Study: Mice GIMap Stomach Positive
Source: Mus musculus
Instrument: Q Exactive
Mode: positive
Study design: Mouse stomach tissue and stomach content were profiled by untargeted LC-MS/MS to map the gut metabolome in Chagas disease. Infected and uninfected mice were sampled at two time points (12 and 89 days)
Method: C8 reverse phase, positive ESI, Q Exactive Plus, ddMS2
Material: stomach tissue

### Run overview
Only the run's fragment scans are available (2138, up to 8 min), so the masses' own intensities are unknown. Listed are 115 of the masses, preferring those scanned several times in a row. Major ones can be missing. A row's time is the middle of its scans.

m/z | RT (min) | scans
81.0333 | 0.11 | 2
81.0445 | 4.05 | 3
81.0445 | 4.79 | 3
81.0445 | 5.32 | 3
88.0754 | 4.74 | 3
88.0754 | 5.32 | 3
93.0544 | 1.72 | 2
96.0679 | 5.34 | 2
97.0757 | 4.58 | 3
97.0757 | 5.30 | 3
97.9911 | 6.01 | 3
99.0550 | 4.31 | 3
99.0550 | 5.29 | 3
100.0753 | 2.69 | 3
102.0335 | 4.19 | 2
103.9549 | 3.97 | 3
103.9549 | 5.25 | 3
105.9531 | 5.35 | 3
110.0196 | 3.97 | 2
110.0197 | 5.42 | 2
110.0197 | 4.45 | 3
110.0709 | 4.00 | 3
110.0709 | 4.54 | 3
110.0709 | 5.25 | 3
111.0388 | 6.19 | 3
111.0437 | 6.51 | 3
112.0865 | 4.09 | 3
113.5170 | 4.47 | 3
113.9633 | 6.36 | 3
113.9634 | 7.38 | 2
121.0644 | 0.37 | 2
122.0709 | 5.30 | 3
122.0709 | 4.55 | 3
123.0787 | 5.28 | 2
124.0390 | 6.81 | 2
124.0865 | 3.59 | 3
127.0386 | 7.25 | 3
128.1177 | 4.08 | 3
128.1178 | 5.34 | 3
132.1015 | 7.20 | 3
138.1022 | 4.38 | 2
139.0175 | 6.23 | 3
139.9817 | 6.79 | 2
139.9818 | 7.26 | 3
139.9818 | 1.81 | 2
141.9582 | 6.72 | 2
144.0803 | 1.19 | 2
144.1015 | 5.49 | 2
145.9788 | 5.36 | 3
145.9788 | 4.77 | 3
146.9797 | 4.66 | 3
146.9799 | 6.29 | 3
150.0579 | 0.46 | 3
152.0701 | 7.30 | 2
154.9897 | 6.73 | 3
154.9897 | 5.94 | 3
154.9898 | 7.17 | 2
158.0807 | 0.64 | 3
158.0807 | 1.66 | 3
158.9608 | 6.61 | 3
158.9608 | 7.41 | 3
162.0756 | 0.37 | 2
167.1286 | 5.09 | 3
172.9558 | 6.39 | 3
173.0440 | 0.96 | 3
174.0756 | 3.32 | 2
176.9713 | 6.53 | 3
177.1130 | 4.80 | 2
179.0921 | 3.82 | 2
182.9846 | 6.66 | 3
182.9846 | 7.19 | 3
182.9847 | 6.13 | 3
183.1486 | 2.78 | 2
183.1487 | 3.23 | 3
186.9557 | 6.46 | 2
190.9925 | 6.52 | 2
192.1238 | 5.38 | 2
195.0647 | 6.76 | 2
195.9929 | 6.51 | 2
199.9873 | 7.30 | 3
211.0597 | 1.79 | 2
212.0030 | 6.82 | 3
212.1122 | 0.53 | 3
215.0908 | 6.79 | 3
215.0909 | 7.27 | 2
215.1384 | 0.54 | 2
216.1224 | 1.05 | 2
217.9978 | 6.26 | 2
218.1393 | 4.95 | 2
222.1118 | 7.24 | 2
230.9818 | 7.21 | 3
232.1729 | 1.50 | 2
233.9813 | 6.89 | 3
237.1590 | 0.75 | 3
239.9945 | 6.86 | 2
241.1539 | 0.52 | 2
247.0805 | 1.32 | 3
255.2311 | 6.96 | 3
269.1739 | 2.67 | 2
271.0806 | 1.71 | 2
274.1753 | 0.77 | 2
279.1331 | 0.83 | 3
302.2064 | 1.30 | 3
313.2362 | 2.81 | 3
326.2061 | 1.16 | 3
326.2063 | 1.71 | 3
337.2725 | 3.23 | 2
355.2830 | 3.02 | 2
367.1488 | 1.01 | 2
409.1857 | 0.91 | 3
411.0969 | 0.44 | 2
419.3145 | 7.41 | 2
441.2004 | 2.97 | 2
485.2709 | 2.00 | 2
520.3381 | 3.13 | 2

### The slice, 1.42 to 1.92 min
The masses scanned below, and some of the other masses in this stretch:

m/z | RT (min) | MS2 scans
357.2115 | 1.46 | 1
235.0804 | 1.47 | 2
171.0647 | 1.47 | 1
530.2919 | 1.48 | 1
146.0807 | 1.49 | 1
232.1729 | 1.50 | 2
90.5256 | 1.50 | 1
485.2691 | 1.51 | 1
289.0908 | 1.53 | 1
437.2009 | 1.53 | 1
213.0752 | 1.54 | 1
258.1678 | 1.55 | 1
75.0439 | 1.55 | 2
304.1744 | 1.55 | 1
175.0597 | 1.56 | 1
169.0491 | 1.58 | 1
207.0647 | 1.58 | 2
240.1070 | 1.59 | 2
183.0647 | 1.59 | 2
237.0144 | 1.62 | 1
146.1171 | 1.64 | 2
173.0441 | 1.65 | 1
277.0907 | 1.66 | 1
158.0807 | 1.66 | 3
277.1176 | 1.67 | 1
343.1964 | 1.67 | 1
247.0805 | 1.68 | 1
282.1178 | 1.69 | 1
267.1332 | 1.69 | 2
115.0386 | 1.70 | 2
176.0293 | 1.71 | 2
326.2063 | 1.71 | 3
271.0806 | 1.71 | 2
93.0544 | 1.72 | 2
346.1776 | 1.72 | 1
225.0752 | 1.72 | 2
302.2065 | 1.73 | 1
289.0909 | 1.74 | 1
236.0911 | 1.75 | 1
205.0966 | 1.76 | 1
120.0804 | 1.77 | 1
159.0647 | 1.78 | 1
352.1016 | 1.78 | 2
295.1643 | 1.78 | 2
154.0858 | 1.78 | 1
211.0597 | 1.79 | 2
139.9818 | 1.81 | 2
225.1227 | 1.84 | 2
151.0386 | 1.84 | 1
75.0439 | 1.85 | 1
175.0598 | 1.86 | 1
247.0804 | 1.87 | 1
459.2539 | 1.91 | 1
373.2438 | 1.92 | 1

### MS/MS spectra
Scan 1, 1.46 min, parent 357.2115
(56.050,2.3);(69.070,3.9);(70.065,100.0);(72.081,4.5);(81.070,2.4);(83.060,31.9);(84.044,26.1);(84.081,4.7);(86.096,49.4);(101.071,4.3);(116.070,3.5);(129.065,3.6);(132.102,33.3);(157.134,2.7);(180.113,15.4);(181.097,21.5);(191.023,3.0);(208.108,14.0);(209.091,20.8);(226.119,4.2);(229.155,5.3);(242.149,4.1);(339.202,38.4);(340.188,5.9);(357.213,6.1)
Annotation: Likely formula C16H28N4O5 ([M+H]+, ion C16H29N4O5+). Estimated probability 0.98.
Structure candidates for C16H28N4O5 [M+H]+, most likely first:
- Gln-Pro-Ile, CCC(C)C(NC(=O)C1CCCN1C(=O)C(N)CCC(N)=O)C(=O)O 11%
- Gln-Ile-Pro, CCC(C)C(NC(=O)C(N)CCC(N)=O)C(=O)N1CCCC1C(=O)O 6%
- none of these 83%
Peak assignments:
- 357.213 precursor
- 339.202 C16H27N4O4+ (H2O lost)
- 242.149 C11H20N3O3+
- 229.155 C11H21N2O3+
- 226.119 C10H16N3O3+
- 209.091 C10H13N2O3+
- 208.108 C10H14N3O2+
- 181.097 C9H13N2O2+
- 180.113 C9H14N3O+
- 132.102 C6H14NO2+
- 101.071 C4H9N2O+
- 86.096 C5H12N+
- 84.081 C5H10N+
- 84.044 C4H6NO+
- 83.060 C4H7N2+
- 72.081 C4H10N+
- 70.065 C4H8N+

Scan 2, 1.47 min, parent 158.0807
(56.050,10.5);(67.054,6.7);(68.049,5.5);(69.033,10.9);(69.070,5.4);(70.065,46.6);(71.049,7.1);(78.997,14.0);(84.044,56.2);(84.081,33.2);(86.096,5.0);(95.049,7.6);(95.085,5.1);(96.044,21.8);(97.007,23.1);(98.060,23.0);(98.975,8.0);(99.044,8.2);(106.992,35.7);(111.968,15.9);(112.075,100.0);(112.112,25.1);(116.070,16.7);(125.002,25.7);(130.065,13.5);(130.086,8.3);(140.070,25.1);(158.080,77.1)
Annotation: The ion is C7H12NO3+. Estimated probability 1.00.
Structure candidates, most likely first:
- 2-(ethylamino)pentanedioic acid, CCNC(CCC(=O)O)C(=O)O as [M+H-H2O]+ 10%
- 1-ethyl-5-oxopyrrolidine-2-carboxylic acid, CCN1C(=O)CCC1C(=O)O as [M+H]+ 6%
- none of these 84%
Peak assignments:
- 158.080 precursor
- 140.070 C7H10NO2+ (H2O lost)
- 130.086 C6H12NO2+ (CO lost)
- 116.070 C5H10NO2+ (C2H2O lost)
- 112.075 C6H10NO+ (CH2O2 lost)
- 99.044 C5H7O2+ (C2H5NO lost)
- 98.060 C5H8NO+ (C2H4O2 lost)
- 96.044 C5H6NO+ (C2H6O2 lost)
- 95.049 C6H7O+ (CH5NO2 lost)
- 86.096 C5H12N+ (C2O3 lost)
- 84.081 C5H10N+ (C2H2O3 lost)
- 84.044 C4H6NO+ (C3H6O2 lost)
- 71.049 C4H7O+ (C3H5NO2 lost)
- 70.065 C4H8N+ (C3H4O3 lost)
- 69.070 C5H9+ (C2H3NO3 lost)
- 69.033 C4H5O+ (C3H7NO2 lost)
- 68.049 C4H6N+ (C3H6O3 lost)
- 67.054 C5H7+ (C2H5NO3 lost)
- 56.050 C3H6N+

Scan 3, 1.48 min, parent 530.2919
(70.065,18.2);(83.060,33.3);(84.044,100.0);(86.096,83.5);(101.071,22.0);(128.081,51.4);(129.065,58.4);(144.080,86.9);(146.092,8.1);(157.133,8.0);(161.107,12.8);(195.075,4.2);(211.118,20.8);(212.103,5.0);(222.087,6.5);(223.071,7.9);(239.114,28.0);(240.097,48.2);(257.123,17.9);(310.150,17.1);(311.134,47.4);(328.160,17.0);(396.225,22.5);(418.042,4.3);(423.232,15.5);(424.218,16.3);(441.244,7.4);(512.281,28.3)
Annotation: Likely formula C22H39N7O8 ([M+H]+, ion C22H40N7O8+). Estimated probability 0.97. Likely class: Polypeptides.
Peak assignments:
- 512.281 C22H38N7O7+ (H2O lost)
- 441.244 C19H33N6O6+ (C3H7NO2 lost)
- 424.218 C19H30N5O6+
- 328.160 C13H22N5O5+
- 311.134 C13H19N4O5+
- 310.150 C13H20N5O4+
- 257.123 C10H17N4O4+
- 240.097 C10H14N3O4+
- 239.114 C10H15N4O3+
- 222.087 C10H12N3O3+
- 212.103 C9H14N3O3+
- 211.118 C9H15N4O2+
- 195.075 C9H11N2O3+
- 161.107 C10H13N2+
- 157.133 C8H17N2O+
- 146.092 C5H12N3O2+
- 144.080 C10H10N+
- 129.065 C5H9N2O2+
- 128.081 C5H10N3O+
- 101.071 C4H9N2O+
- 86.096 C5H12N+
- 84.044 C4H6NO+
- 83.060 C4H7N2+
- 70.065 C4H8N+

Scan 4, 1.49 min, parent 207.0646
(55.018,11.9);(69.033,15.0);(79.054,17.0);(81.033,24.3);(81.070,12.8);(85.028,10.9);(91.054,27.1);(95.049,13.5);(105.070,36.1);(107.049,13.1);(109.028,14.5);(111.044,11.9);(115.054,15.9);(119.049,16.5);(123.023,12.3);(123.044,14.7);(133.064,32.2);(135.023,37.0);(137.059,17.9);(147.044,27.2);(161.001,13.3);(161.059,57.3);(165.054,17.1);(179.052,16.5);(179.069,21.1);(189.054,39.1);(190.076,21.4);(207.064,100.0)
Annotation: The ion is C11H11O4+. Estimated probability 0.99.
Peak assignments:
- 207.064 precursor
- 189.054 C11H9O3+ (H2O lost)
- 179.069 C10H11O3+ (CO lost)
- 165.054 C9H9O3+ (C2H2O lost)
- 161.059 C10H9O2+ (CH2O2 lost)
- 147.044 C9H7O2+ (C2H4O2 lost)
- 137.059 C8H9O2+ (C3H2O2 lost)
- 133.064 C9H9O+ (C2H2O3 lost)
- 123.044 C7H7O2+ (C4H4O2 lost)
- 119.049 C8H7O+ (C3H4O3 lost)
- 115.054 C9H7+ (C2H4O4 lost)
- 111.044 C6H7O2+ (C5H4O2 lost)
- 109.028 C6H5O2+ (C5H6O2 lost)
- 107.049 C7H7O+
- 105.070 C8H9+
- 95.049 C6H7O+
- 91.054 C7H7+
- 85.028 C4H5O2+
- 81.033 C5H5O+
- 79.054 C6H7+
- 69.033 C4H5O+
- 55.018 C3H3O+

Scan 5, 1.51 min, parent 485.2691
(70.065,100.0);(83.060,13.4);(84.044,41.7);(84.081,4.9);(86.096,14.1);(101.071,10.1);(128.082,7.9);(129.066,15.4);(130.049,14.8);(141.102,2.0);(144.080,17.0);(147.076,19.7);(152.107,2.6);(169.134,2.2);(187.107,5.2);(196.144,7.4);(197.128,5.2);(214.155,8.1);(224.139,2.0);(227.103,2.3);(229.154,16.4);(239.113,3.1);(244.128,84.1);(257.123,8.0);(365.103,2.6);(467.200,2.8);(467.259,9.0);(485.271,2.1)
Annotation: Likely formula C21H36N6O7 ([M+H]+, ion C21H37N6O7+). Estimated probability 0.95.
Structure candidates for C21H36N6O7 [M+H]+, most likely first:
- CCC(C)C(NC(=O)C1CCCN1C(=O)C(CCC(N)=O)NC(=O)C(N)CCC(N)=O)C(=O)O (in silico) 11%
- CC(C)CC(NC(=O)C1CCCN1C(=O)C(CCC(N)=O)NC(=O)C(N)CCC(N)=O)C(=O)O (in silico) 6%
- none of these 83%
Peak assignments:
- 485.271 precursor
- 467.259 C21H35N6O6+ (H2O lost)
- 257.123 C10H17N4O4+
- 244.128 C10H18N3O4+
- 229.154 C11H21N2O3+
- 214.155 C10H20N3O2+
- 197.128 C10H17N2O2+
- 196.144 C10H18N3O+
- 187.107 C8H15N2O3+
- 147.076 C5H11N2O3+
- 144.080 C10H10N+
- 130.049 C5H8NO3+
- 129.066 C5H9N2O2+
- 128.082 C5H10N3O+
- 101.071 C4H9N2O+
- 86.096 C5H12N+
- 84.081 C5H10N+
- 84.044 C4H6NO+
- 83.060 C4H7N2+
- 70.065 C4H8N+

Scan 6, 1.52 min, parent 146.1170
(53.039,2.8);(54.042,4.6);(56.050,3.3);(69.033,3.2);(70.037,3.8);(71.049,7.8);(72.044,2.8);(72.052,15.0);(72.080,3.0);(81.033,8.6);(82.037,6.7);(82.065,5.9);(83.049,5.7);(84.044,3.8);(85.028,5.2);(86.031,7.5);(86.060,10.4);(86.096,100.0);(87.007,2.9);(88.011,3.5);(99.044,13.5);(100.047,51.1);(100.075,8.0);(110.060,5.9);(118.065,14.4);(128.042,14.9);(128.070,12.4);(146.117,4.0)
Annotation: The ion is C7H16NO2+.

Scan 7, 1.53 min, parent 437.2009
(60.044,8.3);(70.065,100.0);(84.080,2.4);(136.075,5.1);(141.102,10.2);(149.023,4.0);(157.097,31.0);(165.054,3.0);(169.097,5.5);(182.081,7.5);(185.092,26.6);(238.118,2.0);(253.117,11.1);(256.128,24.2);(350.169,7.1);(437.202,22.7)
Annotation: Likely formula C20H28N4O7 ([M+H]+, ion C20H29N4O7+). Estimated probability 1.00. Likely class: Polypeptides.
Structure candidates for C20H28N4O7 [M+H]+, most likely first:
- CC(NC(=O)C1CCCN1C(=O)C(N)CO)C(=O)NC(Cc1ccc(O)cc1)C(=O)O (in silico) 22%
- none of these 78%
Peak assignments:
- 437.202 precursor
- 350.169 C17H24N3O5+ (C3H5NO2 lost)
- 256.128 C11H18N3O4+
- 253.117 C12H17N2O4+
- 185.092 C8H13N2O3+
- 182.081 C9H12NO3+
- 169.097 C8H13N2O2+
- 157.097 C7H13N2O2+
- 141.102 C7H13N2O+
- 136.075 C8H10NO+
- 70.065 C4H8N+
- 60.044 C2H6NO+

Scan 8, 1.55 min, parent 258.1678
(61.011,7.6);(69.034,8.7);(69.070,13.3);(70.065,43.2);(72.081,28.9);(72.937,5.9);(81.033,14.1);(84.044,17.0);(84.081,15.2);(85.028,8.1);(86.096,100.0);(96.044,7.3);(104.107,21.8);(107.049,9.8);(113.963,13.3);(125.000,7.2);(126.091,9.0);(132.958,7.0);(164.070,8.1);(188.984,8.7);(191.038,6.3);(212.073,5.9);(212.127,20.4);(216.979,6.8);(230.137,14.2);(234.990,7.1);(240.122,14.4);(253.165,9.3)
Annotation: Losses from the precursor: C2H4 to 230.137, C2H6O to 212.127. Fragments with one fitting formula: 126.091 C7H12NO+, 104.107 C5H14NO+, 96.044 C5H6NO+, 86.096 C5H12N+, 85.028 C4H5O2+, 84.044 C4H6NO+, 72.081 C4H10N+.

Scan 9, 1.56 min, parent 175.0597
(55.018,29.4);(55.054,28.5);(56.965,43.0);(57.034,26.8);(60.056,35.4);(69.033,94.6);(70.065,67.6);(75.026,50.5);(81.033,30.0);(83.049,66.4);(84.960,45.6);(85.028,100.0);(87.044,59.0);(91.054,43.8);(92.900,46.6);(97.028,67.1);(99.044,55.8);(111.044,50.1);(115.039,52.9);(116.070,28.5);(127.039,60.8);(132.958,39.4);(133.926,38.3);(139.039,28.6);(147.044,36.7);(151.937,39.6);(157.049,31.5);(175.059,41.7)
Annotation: Losses from the precursor: H2O to 157.049, 2 H2O to 139.039, C2H4O2 to 115.039, CH2O2 + H2O to 111.044. Fragments with one fitting formula: 157.049 C7H9O4+, 127.039 C6H7O3+, 115.039 C5H7O3+, 111.044 C6H7O2+, 99.044 C5H7O2+, 97.028 C5H5O2+, 87.044 C4H7O2+, 85.028 C4H5O2+, 83.049 C5H7O+, 81.033 C5H5O+, 70.065 C4H8N+, 69.033 C4H5O+, 57.034 C3H5O+, 55.054 C4H7+, 55.018 C3H3O+.

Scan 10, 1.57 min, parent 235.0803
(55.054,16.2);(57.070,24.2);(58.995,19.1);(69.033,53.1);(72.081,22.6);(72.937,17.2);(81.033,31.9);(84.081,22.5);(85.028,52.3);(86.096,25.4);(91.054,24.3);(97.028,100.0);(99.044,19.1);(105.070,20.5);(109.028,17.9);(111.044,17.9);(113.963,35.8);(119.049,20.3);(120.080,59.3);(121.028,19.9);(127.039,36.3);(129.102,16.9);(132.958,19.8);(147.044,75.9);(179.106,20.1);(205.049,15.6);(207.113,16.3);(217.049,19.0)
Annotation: Fragments with one fitting formula: 127.039 C6H7O3+, 111.044 C6H7O2+, 109.028 C6H5O2+, 105.070 C8H9+, 99.044 C5H7O2+, 97.028 C5H5O2+, 91.054 C7H7+, 85.028 C4H5O2+, 84.081 C5H10N+, 81.033 C5H5O+, 72.081 C4H10N+, 69.033 C4H5O+, 57.070 C4H9+, 55.054 C4H7+.

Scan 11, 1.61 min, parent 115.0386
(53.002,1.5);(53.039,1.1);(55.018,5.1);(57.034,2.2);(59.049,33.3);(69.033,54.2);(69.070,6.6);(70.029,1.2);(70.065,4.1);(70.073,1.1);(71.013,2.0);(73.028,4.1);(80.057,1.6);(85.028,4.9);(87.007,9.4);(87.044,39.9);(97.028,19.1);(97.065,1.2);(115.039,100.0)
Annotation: Tentative composition C5H7O3+. Estimated probability 0.63.
Peak assignments:
- 115.039 precursor
- 97.028 C5H5O2+ (H2O lost)
- 87.044 C4H7O2+ (CO lost)
- 87.007 C3H3O3+ (C2H4 lost)
- 85.028 C4H5O2+ (CH2O lost)
- 73.028 C3H5O2+ (C2H2O lost)
- 69.033 C4H5O+ (CH2O2 lost)
- 59.049 C3H7O+ (C2O2 lost)
- 55.018 C3H3O+ (C2H4O2 lost)

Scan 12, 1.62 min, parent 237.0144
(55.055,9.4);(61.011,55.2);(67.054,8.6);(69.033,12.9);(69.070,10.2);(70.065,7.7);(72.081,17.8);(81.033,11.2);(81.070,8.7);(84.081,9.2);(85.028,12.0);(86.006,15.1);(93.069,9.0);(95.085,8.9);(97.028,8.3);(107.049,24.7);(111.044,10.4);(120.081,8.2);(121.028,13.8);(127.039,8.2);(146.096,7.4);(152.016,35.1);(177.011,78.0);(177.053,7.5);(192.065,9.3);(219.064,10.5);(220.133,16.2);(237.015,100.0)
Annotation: Likely formula C10H8N2OS2 ([M+H]+, ion C10H9N2OS2+). Estimated probability 0.94. Likely class: Benzothiazoles.
Structure candidates for C10H8N2OS2 [M+H]+, most likely first:
- 2-(4,5-dihydro-1,3-thiazol-2-yl)-1,3-benzothiazol-6-ol, Oc1ccc2nc(C3=NCCS3)sc2c1 23%
- 2-(4,5-dihydro-1,3-thiazol-2-yl)-1,2-benzothiazol-3-one, O=c1c2ccccc2sn1C1=NCCS1 13%
- none of these 64%
Peak assignments:
- 237.015 precursor
- 177.011 C8H5N2OS+ (C2H4S lost)
- 152.016 C7H6NOS+ (C3H3NS lost)
- 107.049 C7H7O+
- 86.006 C3H4NS+
- 81.033 C5H5O+
- 69.033 C4H5O+
- 61.011 C2H5S+

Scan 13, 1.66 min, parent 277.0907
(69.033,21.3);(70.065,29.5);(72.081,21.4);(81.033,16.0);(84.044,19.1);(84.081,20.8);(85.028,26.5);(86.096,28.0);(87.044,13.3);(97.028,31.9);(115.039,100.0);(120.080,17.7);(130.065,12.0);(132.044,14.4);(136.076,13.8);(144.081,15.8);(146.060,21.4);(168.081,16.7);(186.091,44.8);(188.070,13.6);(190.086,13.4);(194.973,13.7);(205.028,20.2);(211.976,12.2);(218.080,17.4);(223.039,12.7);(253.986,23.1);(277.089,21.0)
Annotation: Losses from the precursor: C6H10O5 to 115.039, C6H12O6 to 97.028. Fragments with one fitting formula: 120.080 C8H10N+, 115.039 C5H7O3+, 97.028 C5H5O2+, 87.044 C4H7O2+, 86.096 C5H12N+, 85.028 C4H5O2+, 84.081 C5H10N+, 84.044 C4H6NO+, 81.033 C5H5O+, 72.081 C4H10N+, 70.065 C4H8N+, 69.033 C4H5O+.

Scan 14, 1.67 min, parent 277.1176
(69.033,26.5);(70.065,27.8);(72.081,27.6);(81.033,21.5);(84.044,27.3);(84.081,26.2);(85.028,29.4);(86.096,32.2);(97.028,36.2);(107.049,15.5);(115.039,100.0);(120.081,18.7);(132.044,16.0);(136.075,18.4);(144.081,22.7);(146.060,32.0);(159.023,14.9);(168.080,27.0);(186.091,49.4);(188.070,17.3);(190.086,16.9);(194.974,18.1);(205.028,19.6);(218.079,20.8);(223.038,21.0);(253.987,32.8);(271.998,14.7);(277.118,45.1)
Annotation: The ion is C14H17N2O4+. Estimated probability 1.00.
Peak assignments:
- 277.118 precursor
- 190.086 C11H12NO2+ (C3H5NO2 lost)
- 188.070 C11H10NO2+ (C3H7NO2 lost)
- 186.091 C12H12NO+ (C2H5NO3 lost)
- 168.080 C12H10N+
- 146.060 C9H8NO+
- 144.081 C10H10N+
- 136.075 C8H10NO+
- 132.044 C8H6NO+
- 120.081 C8H10N+
- 115.039 C5H7O3+
- 107.049 C7H7O+
- 97.028 C5H5O2+
- 86.096 C5H12N+
- 85.028 C4H5O2+
- 84.081 C5H10N+
- 84.044 C4H6NO+
- 81.033 C5H5O+
- 72.081 C4H10N+
- 70.065 C4H8N+
- 69.033 C4H5O+

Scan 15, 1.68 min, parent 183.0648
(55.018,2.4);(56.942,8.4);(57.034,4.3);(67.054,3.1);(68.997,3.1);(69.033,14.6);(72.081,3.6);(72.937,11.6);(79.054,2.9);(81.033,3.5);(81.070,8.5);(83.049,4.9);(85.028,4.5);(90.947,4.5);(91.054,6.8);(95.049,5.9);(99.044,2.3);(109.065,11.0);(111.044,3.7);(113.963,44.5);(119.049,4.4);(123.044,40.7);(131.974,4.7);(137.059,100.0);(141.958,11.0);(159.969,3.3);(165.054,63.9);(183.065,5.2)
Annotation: Likely formula C9H10O4 ([M+H]+, ion C9H11O4+). Estimated probability 0.97.
Structure candidates for C9H10O4 [M+H]+, most likely first:
- 3,5-Dihydroxyphenylpropionoic acid, O=C(O)CCc1cc(O)cc(O)c1 49%
- Dictyofuran A, Cc1cc2c(o1)CC(O)C(O)C2=O 4%
- none of these 47%
Peak assignments:
- 183.065 precursor
- 165.054 C9H9O3+ (H2O lost)
- 137.059 C8H9O2+ (CH2O2 lost)
- 123.044 C7H7O2+ (C2H4O2 lost)
- 119.049 C8H7O+ (CH2O2 + H2O lost)
- 109.065 C7H9O+ (C2H2O3 lost)
- 95.049 C6H7O+ (C3H4O3 lost)
- 91.054 C7H7+ (C2H4O4 lost)
- 85.028 C4H5O2+ (C5H6O2 lost)
- 83.049 C5H7O+
- 81.070 C6H9+
- 69.033 C4H5O+
- 57.034 C3H5O+

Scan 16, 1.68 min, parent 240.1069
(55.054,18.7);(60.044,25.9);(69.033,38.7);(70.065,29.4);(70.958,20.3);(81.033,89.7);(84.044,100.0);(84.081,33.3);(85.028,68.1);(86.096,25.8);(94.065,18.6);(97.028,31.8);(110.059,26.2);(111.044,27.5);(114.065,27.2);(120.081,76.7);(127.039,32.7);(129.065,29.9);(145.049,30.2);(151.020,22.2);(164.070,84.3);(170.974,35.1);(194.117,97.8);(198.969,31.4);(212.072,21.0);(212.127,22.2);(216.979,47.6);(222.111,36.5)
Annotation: Losses from the precursor: C6H12O6 to 60.044. Fragments with one fitting formula: 129.065 C5H9N2O2+, 120.081 C8H10N+, 114.065 C4H8N3O+, 111.044 C6H7O2+, 85.028 C4H5O2+, 84.081 C5H10N+, 84.044 C4H6NO+, 81.033 C5H5O+, 70.065 C4H8N+, 69.033 C4H5O+, 60.044 C2H6NO+, 55.054 C4H7+.

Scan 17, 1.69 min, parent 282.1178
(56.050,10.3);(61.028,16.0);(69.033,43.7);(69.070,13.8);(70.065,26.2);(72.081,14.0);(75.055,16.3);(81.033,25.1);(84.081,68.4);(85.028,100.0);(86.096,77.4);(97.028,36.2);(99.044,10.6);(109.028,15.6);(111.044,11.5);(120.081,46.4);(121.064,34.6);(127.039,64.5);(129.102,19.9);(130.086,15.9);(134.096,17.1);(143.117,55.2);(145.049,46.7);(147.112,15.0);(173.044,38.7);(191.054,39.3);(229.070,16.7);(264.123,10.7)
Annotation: Tentative composition C10H20NO8+. Estimated probability 0.59.
Peak assignments:
- 229.070 C10H13O6+ (2 H2O + NH3 lost)
- 191.054 C7H11O6+ (C3H9NO2 lost)
- 173.044 C7H9O5+
- 145.049 C6H9O4+
- 127.039 C6H7O3+
- 121.064 C8H9O+
- 111.044 C6H7O2+
- 109.028 C6H5O2+
- 99.044 C5H7O2+
- 97.028 C5H5O2+
- 85.028 C4H5O2+
- 81.033 C5H5O+
- 69.070 C5H9+
- 69.033 C4H5O+
- 61.028 C2H5O2+

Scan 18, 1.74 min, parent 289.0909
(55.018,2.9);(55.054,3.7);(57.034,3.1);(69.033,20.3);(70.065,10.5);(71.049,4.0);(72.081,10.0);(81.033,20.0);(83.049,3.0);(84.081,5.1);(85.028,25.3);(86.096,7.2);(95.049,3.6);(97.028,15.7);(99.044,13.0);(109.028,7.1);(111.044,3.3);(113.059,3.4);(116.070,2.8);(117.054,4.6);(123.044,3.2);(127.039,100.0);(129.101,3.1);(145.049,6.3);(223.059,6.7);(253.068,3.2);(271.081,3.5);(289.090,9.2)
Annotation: Losses from the precursor: C6H10O5 to 127.039. Fragments with one fitting formula: 145.049 C6H9O4+, 127.039 C6H7O3+, 109.028 C6H5O2+, 99.044 C5H7O2+, 97.028 C5H5O2+, 86.096 C5H12N+, 85.028 C4H5O2+, 84.081 C5H10N+, 81.033 C5H5O+, 72.081 C4H10N+, 70.065 C4H8N+, 69.033 C4H5O+.

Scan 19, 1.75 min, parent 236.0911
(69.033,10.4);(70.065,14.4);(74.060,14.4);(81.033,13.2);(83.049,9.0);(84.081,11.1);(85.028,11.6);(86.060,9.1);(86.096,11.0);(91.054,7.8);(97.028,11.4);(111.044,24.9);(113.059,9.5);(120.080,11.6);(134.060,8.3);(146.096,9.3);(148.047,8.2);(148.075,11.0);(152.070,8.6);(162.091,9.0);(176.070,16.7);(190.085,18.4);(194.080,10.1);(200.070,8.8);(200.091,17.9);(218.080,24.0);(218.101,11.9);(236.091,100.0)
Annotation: The ion is C12H14NO4+. Estimated probability 0.99.
Peak assignments:
- 236.091 precursor
- 218.080 C12H12NO3+ (H2O lost)
- 200.070 C12H10NO2+ (2 H2O lost)
- 194.080 C10H12NO3+ (C2H2O lost)
- 190.085 C11H12NO2+ (CH2O2 lost)
- 176.070 C10H10NO2+ (C2H4O2 lost)
- 162.091 C10H12NO+ (C2H2O3 lost)
- 152.070 C8H10NO2+ (C4H4O2 lost)
- 148.075 C9H10NO+ (C3H4O3 lost)
- 146.096 C10H12N+ (C2H2O4 lost)
- 134.060 C8H8NO+
- 120.080 C8H10N+
- 113.059 C6H9O2+
- 111.044 C6H7O2+
- 97.028 C5H5O2+
- 91.054 C7H7+
- 86.060 C4H8NO+
- 85.028 C4H5O2+
- 84.081 C5H10N+
- 83.049 C5H7O+
- 81.033 C5H5O+
- 74.060 C3H8NO+
- 70.065 C4H8N+
- 69.033 C4H5O+

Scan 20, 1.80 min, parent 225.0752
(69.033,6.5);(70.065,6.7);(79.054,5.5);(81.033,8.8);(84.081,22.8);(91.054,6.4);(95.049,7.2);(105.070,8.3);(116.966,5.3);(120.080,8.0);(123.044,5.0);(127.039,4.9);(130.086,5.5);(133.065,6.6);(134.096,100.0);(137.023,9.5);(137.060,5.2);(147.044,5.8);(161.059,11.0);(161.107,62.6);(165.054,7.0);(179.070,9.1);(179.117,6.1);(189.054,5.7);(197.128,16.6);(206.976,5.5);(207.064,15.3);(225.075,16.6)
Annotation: Losses from the precursor: H2O to 207.064, CH2O2 + H2O to 161.059. Fragments with one fitting formula: 137.060 C8H9O2+, 120.080 C8H10N+, 105.070 C8H9+, 95.049 C6H7O+, 91.054 C7H7+, 81.033 C5H5O+, 79.054 C6H7+, 70.065 C4H8N+, 69.033 C4H5O+.

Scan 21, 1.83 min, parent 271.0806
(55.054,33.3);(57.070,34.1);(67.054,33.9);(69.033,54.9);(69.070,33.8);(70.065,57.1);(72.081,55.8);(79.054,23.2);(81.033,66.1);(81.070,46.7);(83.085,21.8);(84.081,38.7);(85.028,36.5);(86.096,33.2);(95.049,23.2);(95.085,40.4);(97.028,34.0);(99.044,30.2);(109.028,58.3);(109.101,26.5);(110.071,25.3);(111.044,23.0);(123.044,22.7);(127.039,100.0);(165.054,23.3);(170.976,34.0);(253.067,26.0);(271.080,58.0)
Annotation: Losses from the precursor: C6H10O5 to 109.028, C6H8O6 to 95.049. Fragments with one fitting formula: 127.039 C6H7O3+, 123.044 C7H7O2+, 111.044 C6H7O2+, 110.071 C5H8N3+, 109.101 C8H13+, 109.028 C6H5O2+, 99.044 C5H7O2+, 97.028 C5H5O2+, 95.085 C7H11+, 95.049 C6H7O+, 85.028 C4H5O2+, 84.081 C5H10N+, 83.085 C6H11+, 81.070 C6H9+, 81.033 C5H5O+, 79.054 C6H7+, 70.065 C4H8N+, 69.070 C5H9+, 69.033 C4H5O+, 67.054 C5H7+, 57.070 C4H9+, 55.054 C4H7+.

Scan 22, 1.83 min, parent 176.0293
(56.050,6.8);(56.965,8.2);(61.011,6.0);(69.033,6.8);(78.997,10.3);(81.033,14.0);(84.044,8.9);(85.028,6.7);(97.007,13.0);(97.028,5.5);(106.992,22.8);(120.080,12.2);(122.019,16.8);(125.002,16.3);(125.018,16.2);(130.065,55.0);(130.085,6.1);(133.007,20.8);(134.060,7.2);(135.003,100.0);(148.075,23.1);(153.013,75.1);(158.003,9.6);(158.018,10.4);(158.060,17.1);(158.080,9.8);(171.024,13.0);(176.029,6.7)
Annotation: Losses from the precursor: H2O to 158.018.

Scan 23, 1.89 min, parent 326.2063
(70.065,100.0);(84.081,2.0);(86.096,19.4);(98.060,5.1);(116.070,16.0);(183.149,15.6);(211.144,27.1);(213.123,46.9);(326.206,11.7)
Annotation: [M+H]+ of C16H27N3O4; a weak lead is Ile-Pro-Pro, CCC(C)C(N)C(=O)N1CCCC1C(=O)N1CCCC1C(=O)O or something close to it. Estimated probability 0.57. Likely class: Polypeptides.
Peak assignments:
- 326.206 precursor
- 213.123 C10H17N2O3+
- 211.144 C11H19N2O2+
- 183.149 C10H19N2O+
- 116.070 C5H10NO2+
- 98.060 C5H8NO+
- 86.096 C5H12N+
- 70.065 C4H8N+

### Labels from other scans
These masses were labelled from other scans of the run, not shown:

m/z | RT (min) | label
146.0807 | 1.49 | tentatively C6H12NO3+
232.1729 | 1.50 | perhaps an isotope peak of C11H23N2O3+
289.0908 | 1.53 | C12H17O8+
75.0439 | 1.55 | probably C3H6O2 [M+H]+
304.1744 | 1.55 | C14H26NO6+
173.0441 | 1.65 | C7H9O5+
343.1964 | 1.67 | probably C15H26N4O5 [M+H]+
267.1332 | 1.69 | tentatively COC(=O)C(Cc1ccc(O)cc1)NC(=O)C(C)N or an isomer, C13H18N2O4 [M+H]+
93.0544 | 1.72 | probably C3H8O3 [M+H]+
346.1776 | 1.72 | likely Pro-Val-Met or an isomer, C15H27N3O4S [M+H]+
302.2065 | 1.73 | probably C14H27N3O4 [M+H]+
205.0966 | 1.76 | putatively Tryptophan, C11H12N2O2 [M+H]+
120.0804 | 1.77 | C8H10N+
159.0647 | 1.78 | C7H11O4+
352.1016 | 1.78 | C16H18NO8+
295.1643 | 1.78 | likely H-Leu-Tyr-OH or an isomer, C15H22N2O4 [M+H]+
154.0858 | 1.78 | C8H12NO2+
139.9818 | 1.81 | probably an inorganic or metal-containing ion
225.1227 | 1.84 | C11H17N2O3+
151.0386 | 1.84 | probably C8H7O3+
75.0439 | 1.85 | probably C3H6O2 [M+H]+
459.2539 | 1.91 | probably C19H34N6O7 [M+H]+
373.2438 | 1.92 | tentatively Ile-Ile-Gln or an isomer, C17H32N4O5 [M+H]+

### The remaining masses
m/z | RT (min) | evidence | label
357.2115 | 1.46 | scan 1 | probably C16H28N4O5 [M+H]+
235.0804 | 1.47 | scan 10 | unknown
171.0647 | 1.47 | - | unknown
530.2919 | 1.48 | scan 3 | probably C22H39N7O8 [M+H]+
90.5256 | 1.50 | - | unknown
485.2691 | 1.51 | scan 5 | probably C21H36N6O7 [M+H]+
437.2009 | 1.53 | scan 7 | probably C20H28N4O7 [M+H]+
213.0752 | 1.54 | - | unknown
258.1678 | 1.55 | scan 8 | unknown
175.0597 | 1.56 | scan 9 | unknown
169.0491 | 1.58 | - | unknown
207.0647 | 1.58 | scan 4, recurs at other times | C11H11O4+ (perhaps background, or a peak's tail)
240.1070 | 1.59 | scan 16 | unknown
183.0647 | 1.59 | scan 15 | probably C9H10O4 [M+H]+
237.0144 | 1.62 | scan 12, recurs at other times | probably C10H8N2OS2 [M+H]+ (perhaps background, or a peak's tail)
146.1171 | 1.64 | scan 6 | probably C7H16NO2+
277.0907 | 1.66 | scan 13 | unknown
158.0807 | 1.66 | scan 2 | C7H12NO3+
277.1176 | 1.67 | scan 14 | C14H17N2O4+
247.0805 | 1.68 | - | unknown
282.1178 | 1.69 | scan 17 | tentatively C10H20NO8+
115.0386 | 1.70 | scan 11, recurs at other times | tentatively C5H7O3+ (perhaps background, or a peak's tail)
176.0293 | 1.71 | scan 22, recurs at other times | unknown (perhaps background, or a peak's tail)
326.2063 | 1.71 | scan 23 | tentatively Ile-Pro-Pro or an isomer, C16H27N3O4 [M+H]+
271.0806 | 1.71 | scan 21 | unknown
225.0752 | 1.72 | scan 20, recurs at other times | unknown (perhaps background, or a peak's tail)
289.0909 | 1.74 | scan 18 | unknown
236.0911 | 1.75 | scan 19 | C12H14NO4+
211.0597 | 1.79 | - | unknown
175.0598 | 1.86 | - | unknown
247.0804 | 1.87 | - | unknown